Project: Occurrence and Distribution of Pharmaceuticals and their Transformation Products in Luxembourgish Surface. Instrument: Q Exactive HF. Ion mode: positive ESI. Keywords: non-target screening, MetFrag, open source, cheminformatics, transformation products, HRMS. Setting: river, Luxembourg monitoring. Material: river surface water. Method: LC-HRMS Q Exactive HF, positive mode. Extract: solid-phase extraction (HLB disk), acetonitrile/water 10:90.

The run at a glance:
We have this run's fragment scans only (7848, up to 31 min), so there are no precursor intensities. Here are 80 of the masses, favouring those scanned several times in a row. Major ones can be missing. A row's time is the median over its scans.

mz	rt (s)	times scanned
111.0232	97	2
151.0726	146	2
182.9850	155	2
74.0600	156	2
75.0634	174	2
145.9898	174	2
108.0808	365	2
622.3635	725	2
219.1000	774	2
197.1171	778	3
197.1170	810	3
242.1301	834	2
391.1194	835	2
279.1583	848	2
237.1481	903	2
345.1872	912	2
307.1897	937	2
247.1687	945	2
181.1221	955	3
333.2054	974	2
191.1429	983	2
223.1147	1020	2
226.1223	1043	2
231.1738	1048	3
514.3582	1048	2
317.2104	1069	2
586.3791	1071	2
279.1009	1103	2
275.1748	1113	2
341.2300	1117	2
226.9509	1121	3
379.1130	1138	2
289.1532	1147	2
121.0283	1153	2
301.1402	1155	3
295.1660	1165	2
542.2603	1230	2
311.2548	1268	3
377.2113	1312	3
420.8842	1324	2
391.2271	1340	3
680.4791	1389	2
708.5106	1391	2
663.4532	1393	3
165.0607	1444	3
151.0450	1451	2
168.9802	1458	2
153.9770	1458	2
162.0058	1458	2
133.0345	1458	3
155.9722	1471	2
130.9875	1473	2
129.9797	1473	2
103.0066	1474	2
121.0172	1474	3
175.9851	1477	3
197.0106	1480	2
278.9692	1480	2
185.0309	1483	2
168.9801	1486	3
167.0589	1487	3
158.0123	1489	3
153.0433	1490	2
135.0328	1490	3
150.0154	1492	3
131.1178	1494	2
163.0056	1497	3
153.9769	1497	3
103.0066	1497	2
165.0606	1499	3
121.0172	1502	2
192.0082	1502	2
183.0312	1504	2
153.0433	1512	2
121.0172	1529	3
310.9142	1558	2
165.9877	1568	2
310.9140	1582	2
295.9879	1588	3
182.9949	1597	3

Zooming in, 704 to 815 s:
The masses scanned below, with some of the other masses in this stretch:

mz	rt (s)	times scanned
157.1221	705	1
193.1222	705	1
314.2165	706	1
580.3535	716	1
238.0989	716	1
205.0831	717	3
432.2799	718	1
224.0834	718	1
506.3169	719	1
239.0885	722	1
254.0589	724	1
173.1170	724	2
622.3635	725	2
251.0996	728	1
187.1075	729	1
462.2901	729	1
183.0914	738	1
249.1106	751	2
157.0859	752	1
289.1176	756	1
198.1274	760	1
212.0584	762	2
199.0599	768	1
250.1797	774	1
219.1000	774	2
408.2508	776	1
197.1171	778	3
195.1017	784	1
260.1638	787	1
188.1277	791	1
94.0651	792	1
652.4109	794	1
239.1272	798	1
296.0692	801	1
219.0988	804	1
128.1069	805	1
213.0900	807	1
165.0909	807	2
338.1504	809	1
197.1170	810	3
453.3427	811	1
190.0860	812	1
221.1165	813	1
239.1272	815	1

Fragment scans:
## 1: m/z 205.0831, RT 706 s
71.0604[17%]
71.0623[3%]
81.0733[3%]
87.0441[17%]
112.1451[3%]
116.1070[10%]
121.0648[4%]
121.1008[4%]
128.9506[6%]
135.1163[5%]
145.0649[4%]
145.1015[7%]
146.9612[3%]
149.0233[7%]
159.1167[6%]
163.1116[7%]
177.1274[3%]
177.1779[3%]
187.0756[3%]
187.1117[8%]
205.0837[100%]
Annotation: Composition C10H14NaO3+; not identified further. Another ion of the same compound would help confirm this.

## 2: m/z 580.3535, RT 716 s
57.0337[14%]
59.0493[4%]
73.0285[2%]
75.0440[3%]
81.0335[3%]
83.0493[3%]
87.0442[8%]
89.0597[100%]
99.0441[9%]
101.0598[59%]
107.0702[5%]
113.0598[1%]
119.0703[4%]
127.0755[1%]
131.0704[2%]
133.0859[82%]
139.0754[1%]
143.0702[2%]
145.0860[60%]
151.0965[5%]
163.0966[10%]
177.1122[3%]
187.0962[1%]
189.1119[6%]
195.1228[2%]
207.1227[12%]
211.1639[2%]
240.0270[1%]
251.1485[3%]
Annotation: Likely formula C24H50O14 ([M+NH4]+, ion C24H54NO14+).
Chance of each structure for C24H50O14 [M+NH4]+:
- 12% OCCOCCOCCOCCOCC(O)COCCOCC(O)COCCOCCOCCOCCO (in silico)
- 88% other
Annotated peaks:
- 207.1227: C9H19O5+
- 189.1119: C9H17O4+
- 163.0966: C7H15O4+
- 151.0965: C6H15O4+
- 145.0860: C7H13O3+
- 133.0859: C6H13O3+
- 119.0703: C5H11O3+
- 107.0702: C4H11O3+
- 101.0598: C5H9O2+
- 99.0441: C5H7O2+
- 89.0597: C4H9O2+
- 87.0442: C4H7O2+
- 59.0493: C3H7O+
- 57.0337: C3H5O+

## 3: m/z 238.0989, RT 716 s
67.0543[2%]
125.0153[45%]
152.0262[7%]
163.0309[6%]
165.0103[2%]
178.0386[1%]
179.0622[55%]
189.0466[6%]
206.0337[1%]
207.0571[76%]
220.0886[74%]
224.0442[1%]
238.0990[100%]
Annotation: [M+H]+ of Ketamine (C13H16ClNO); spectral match. CNC1(c2ccccc2Cl)CCCCC1=O. (Benzene and substituted derivatives).
Annotated peaks:
- 238.0990: C13H17ClNO+ (precursor)
- 220.0886: C13H15ClN+
- 207.0571: C12H12ClO+
- 189.0466: C12H10Cl+
- 179.0622: C11H12Cl+
- 163.0309: C10H8Cl+
- 152.0262: C8H7ClN+
- 125.0153: C7H6Cl+ chlorobenzyl
- 67.0543: C5H7+

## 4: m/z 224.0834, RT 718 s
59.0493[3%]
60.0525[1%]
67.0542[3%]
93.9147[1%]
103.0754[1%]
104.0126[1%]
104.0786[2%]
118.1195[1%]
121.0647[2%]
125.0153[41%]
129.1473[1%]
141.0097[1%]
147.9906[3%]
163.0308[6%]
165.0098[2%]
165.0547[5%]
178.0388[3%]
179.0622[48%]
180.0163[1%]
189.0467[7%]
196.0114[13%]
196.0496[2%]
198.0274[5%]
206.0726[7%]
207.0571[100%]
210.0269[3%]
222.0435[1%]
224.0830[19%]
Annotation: Composition C12H15ClNO+; not identified further. Class: Benzene and substituted derivatives.
Annotated peaks:
- 224.0830: C12H15ClNO+ (precursor)
- 207.0571: C12H12ClO+
- 206.0726: C12H13ClN+
- 189.0467: C12H10Cl+
- 179.0622: C11H12Cl+
- 163.0308: C10H8Cl+
- 125.0153: C7H6Cl+

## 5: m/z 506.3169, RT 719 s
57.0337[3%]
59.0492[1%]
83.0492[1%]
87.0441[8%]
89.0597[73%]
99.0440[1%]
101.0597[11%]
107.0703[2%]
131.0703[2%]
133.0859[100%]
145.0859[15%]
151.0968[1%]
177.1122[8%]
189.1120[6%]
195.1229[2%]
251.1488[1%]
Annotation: Likely formula C21H44O12 ([M+NH4]+, ion C21H48NO12+).
Chance of each structure for C21H44O12 [M+NH4]+:
- 6% OCCOCCOCCOCCOCCOCC(O)COCCOCCOCCOCCO (in silico)
- 6% OCCOCCOCCOCCOCCOCCOCC(O)COCCOCCOCCO (in silico)
- 88% other
Annotated peaks:
- 189.1120: C9H17O4+
- 177.1122: C8H17O4+
- 145.0859: C7H13O3+
- 133.0859: C6H13O3+
- 101.0597: C5H9O2+
- 89.0597: C4H9O2+
- 87.0441: C4H7O2+

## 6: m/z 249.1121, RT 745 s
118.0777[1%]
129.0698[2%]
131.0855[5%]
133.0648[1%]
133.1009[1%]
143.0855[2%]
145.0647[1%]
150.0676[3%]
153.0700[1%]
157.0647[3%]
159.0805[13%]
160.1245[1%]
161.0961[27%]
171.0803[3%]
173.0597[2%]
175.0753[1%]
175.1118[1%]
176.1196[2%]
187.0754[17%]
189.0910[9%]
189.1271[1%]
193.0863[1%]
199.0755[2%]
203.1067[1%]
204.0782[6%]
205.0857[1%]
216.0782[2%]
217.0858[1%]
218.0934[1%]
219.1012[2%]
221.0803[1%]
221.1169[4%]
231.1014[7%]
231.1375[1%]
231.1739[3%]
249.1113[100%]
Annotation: Composition C14H17O4+; not identified further.
Annotated peaks:
- 249.1113: C14H17O4+ (precursor)
- 231.1014: C14H15O3+
- 221.1169: C13H17O3+
- 219.1012: C13H15O3+
- 217.0858: C13H13O3+
- 204.0782: C12H12O3+•
- 199.0755: C13H11O2+
- 189.0910: C12H13O2+
- 187.0754: C12H11O2+
- 173.0597: C11H9O2+
- 171.0803: C12H11O+
- 161.0961: C11H13O+
- 159.0805: C11H11O+
- 157.0647: C11H9O+
- 150.0676: C9H10O2+•
- 143.0855: C11H11+
- 131.0855: C10H11+
- 129.0698: C10H9+

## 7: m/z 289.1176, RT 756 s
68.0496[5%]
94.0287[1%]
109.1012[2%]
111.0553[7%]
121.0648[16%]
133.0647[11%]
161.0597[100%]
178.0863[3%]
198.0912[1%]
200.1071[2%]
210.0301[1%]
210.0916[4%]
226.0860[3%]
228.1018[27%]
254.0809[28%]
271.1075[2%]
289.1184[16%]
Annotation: Ion formula probably C15H17N2O4+.
Annotated peaks:
- 289.1184: C15H17N2O4+ (precursor)
- 254.0809: C15H12NO3+
- 228.1018: C14H14NO2+
- 161.0597: C10H9O2+
- 133.0647: C9H9O+
- 121.0648: C8H9O+
- 111.0553: C5H7N2O+
- 68.0496: C4H6N+

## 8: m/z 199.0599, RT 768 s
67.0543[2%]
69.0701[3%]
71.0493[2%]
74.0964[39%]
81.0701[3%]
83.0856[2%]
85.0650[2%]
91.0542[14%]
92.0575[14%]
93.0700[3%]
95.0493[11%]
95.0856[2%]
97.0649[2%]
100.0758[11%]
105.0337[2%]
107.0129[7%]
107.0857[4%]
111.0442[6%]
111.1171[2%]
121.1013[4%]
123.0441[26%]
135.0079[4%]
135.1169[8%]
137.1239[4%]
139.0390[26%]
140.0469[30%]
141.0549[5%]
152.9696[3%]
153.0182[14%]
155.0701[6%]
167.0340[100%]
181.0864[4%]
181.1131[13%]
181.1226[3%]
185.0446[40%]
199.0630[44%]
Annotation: Likely formula C9H10O5 ([M+H]+, ion C9H11O5+). Class: Benzene and substituted derivatives.
Chance of each structure for C9H10O5 [M+H]+:
- 24% COC(=O)c1cc(O)c(O)c(OC)c1
- 19% methyl 3,5-dihydroxy-4-methoxybenzoate, COC(=O)c1cc(O)c(OC)c(O)c1
- 57% other
Annotated peaks:
- 185.0446: C8H9O5+
- 167.0340: C8H7O4+
- 155.0701: C8H11O3+
- 153.0182: C7H5O4+
- 141.0549: C7H9O3+
- 140.0469: C7H8O3+•
- 139.0390: C7H7O3+
- 123.0441: C7H7O2+
- 111.0442: C6H7O2+
- 95.0493: C6H7O+
- 91.0542: C7H7+

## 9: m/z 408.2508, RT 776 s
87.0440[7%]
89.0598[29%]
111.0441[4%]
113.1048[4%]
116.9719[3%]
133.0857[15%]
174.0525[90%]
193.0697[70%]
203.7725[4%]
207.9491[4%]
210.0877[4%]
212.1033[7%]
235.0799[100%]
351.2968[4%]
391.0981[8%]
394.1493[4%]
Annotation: Fragments with one fitting formula: 89.0598 C4H9O2+, 87.0440 C4H7O2+.

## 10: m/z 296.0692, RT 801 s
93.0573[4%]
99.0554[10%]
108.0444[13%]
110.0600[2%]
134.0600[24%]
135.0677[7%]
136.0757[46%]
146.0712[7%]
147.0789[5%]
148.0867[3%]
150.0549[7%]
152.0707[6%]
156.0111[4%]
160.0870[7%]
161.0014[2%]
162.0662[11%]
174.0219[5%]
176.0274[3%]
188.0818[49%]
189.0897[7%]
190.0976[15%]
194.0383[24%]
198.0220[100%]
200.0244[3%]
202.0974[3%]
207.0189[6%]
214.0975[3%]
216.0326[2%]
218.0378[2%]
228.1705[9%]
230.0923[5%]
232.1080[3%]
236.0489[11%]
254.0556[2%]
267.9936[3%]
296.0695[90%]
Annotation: C12H13N3O4S, seen as [M+H]+. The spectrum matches Acetyl-sulfamethoxazole, CC(=O)Nc1ccc(S(=O)(=O)Nc2cc(C)on2)cc1 (MSI level 2). Regioisomers cannot be ruled out by MS2. Compound class: Benzenoids > Benzene and substituted derivatives.
Annotated peaks:
- 296.0695: C12H14N3O4S+ (precursor)
- 236.0489: C10H10N3O2S+
- 232.1080: C12H14N3O2+
- 230.0923: C12H12N3O2+
- 218.0378: C10H8N3OS+
- 214.0975: C12H12N3O+
- 202.0974: C11H12N3O+
- 198.0220: C8H8NO3S+
- 194.0383: C8H8N3OS+
- 190.0976: C10H12N3O+
- 188.0818: C10H10N3O+
- 176.0274: C8H6N3S+
- 162.0662: C8H8N3O+
- 160.0870: C9H10N3+
- 156.0111: C6H6NO2S+
- 150.0549: C8H8NO2+
- 146.0712: C8H8N3+
- 136.0757: C8H10NO+
- 134.0600: C8H8NO+
- 108.0444: C6H6NO+
- 99.0554: C4H7N2O+

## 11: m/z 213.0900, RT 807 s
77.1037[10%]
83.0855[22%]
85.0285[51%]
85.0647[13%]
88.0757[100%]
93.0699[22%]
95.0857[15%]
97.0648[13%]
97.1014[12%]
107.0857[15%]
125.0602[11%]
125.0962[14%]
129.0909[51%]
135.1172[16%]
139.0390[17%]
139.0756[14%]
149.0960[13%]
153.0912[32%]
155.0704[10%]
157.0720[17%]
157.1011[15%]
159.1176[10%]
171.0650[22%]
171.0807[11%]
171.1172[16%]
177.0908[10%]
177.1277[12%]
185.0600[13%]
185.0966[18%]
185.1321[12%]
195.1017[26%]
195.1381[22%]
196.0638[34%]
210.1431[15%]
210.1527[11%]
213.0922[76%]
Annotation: Ion formula probably C14H13O2+. This spectrum alone may not be enough to confirm it.

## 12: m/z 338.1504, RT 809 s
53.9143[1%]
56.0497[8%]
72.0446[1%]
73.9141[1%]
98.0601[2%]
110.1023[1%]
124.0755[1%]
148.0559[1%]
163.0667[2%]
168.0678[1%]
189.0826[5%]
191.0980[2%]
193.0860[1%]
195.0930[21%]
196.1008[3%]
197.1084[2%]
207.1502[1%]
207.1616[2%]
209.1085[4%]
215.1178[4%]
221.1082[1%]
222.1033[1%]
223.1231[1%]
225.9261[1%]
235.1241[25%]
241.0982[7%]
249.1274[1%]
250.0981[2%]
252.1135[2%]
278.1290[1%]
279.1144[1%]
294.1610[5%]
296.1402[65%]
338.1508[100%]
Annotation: Likely formula C16H20FN3O4 ([M+H]+, ion C16H21FN3O4+). Class: Oxazinanes.
Annotated peaks:
- 338.1508: C16H21FN3O4+ (precursor)
- 296.1402: C14H19FN3O3+
- 294.1610: C15H21FN3O2+
- 235.1241: C13H16FN2O+
- 209.1085: C11H14FN2O+
- 195.0930: C10H12FN2O+
- 189.0826: C11H10FN2+
- 56.0497: C3H6N+

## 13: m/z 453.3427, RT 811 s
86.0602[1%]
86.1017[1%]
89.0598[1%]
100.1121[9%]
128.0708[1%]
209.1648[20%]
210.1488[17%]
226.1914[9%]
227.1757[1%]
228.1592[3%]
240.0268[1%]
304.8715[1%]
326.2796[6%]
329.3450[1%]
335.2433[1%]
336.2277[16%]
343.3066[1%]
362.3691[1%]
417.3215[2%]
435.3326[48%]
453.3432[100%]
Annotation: Composition C24H45N4O4+; not identified further. Class: Lactams.
Annotated peaks:
- 453.3432: C24H45N4O4+ (precursor)
- 435.3326: C24H43N4O3+
- 417.3215: C24H41N4O2+
- 336.2277: C18H30N3O3+
- 326.2796: C18H36N3O2+
- 228.1592: C12H22NO3+
- 226.1914: C12H24N3O+
- 210.1488: C12H20NO2+
- 209.1648: C12H21N2O+
- 100.1121: C6H14N+

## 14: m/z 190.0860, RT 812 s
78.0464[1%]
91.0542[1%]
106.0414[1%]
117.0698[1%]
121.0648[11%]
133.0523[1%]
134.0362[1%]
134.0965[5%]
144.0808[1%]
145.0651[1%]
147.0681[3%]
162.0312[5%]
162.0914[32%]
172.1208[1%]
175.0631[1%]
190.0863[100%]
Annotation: Composition C11H12NO2+; not identified further.
Annotated peaks:
- 190.0863: C11H12NO2+ (precursor)
- 162.0914: C10H12NO+
- 134.0965: C9H12N+
- 121.0648: C8H9O+

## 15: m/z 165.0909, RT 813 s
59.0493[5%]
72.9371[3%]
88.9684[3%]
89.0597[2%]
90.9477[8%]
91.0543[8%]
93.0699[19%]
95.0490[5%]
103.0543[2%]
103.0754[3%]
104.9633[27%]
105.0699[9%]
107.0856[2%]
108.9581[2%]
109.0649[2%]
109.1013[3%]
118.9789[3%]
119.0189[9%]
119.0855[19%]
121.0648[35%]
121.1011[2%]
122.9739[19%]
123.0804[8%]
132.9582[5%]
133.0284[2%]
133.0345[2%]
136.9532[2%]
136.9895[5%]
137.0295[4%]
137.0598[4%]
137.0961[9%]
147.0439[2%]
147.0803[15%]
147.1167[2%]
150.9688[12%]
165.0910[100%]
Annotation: Composition C10H13O2+; not identified further. May be an in-source fragment.
Annotated peaks:
- 165.0910: C10H13O2+ (precursor)
- 147.0803: C10H11O+
- 137.0961: C9H13O+
- 137.0598: C8H9O2+
- 123.0804: C8H11O+
- 121.1011: C9H13+
- 121.0648: C8H9O+
- 119.0855: C9H11+
- 109.1013: C8H13+
- 109.0649: C7H9O+
- 107.0856: C8H11+
- 105.0699: C8H9+
- 103.0543: C8H7+
- 95.0490: C6H7O+
- 93.0699: C7H9+
- 91.0543: C7H7+
- 59.0493: C3H7O+

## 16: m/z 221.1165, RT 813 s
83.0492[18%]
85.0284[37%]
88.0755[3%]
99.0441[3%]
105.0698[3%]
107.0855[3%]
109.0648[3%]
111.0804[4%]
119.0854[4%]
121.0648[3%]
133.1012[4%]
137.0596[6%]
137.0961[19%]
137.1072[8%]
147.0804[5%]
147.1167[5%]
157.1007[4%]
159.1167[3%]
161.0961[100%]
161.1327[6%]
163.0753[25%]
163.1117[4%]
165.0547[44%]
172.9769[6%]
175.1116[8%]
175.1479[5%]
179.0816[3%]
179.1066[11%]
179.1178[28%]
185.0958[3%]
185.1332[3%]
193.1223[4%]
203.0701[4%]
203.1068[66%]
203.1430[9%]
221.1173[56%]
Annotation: Composition C13H17O3+; not identified further.
Annotated peaks:
- 221.1173: C13H17O3+ (precursor)
- 203.1068: C13H15O2+
- 193.1223: C12H17O2+
- 179.1066: C11H15O2+
- 175.1116: C12H15O+
- 165.0547: C9H9O3+
- 163.1117: C11H15O+
- 163.0753: C10H11O2+
- 161.0961: C11H13O+
- 147.1167: C11H15+
- 147.0804: C10H11O+
- 137.0961: C9H13O+
- 137.0596: C8H9O2+
- 85.0284: C4H5O2+
- 83.0492: C5H7O+

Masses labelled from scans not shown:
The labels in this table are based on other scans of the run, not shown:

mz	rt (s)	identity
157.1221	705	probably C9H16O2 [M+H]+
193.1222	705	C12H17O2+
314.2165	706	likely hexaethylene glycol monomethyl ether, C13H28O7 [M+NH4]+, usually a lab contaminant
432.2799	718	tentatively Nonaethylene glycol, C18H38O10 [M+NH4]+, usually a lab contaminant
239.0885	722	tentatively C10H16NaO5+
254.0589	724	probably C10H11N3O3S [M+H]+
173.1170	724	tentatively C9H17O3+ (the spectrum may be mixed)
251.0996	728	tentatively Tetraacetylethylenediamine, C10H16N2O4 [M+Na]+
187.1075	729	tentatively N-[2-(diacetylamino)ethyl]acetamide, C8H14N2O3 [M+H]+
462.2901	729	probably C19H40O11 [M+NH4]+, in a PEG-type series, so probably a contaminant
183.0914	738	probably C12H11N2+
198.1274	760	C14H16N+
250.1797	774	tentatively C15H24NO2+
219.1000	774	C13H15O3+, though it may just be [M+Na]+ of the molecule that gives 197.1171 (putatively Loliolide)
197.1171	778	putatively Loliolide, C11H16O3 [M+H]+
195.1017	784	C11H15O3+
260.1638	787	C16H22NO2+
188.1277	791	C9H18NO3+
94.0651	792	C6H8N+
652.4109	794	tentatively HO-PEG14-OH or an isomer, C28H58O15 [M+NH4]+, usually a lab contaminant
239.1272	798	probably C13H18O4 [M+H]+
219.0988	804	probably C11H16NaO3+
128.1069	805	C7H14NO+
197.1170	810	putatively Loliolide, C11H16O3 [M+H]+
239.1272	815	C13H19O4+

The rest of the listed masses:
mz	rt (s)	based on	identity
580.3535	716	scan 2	probably C24H50O14 [M+NH4]+
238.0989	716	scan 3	putatively Ketamine, C13H16ClNO [M+H]+
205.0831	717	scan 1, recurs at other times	probably C10H14NaO3+ (perhaps background, or a peak's tail)
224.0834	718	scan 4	C12H15ClNO+
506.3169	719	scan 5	probably C21H44O12 [M+NH4]+, in a PEG-type series, so probably a contaminant
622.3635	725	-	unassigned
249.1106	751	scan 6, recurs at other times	C14H17O4+ (perhaps background, or a peak's tail)
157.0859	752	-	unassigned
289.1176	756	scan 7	tentatively C15H17N2O4+
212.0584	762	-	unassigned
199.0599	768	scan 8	probably C9H10O5 [M+H]+
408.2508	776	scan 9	unassigned
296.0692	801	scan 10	putatively Acetyl-sulfamethoxazole, C12H13N3O4S [M+H]+
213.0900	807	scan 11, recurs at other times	tentatively C14H13O2+ (perhaps background, or a peak's tail)
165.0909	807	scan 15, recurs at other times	C10H13O2+ (perhaps background, or a peak's tail)
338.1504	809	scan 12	probably C16H20FN3O4 [M+H]+
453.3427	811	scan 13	C24H45N4O4+
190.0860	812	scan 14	C11H12NO2+
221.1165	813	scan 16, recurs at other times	C13H17O3+ (perhaps background, or a peak's tail)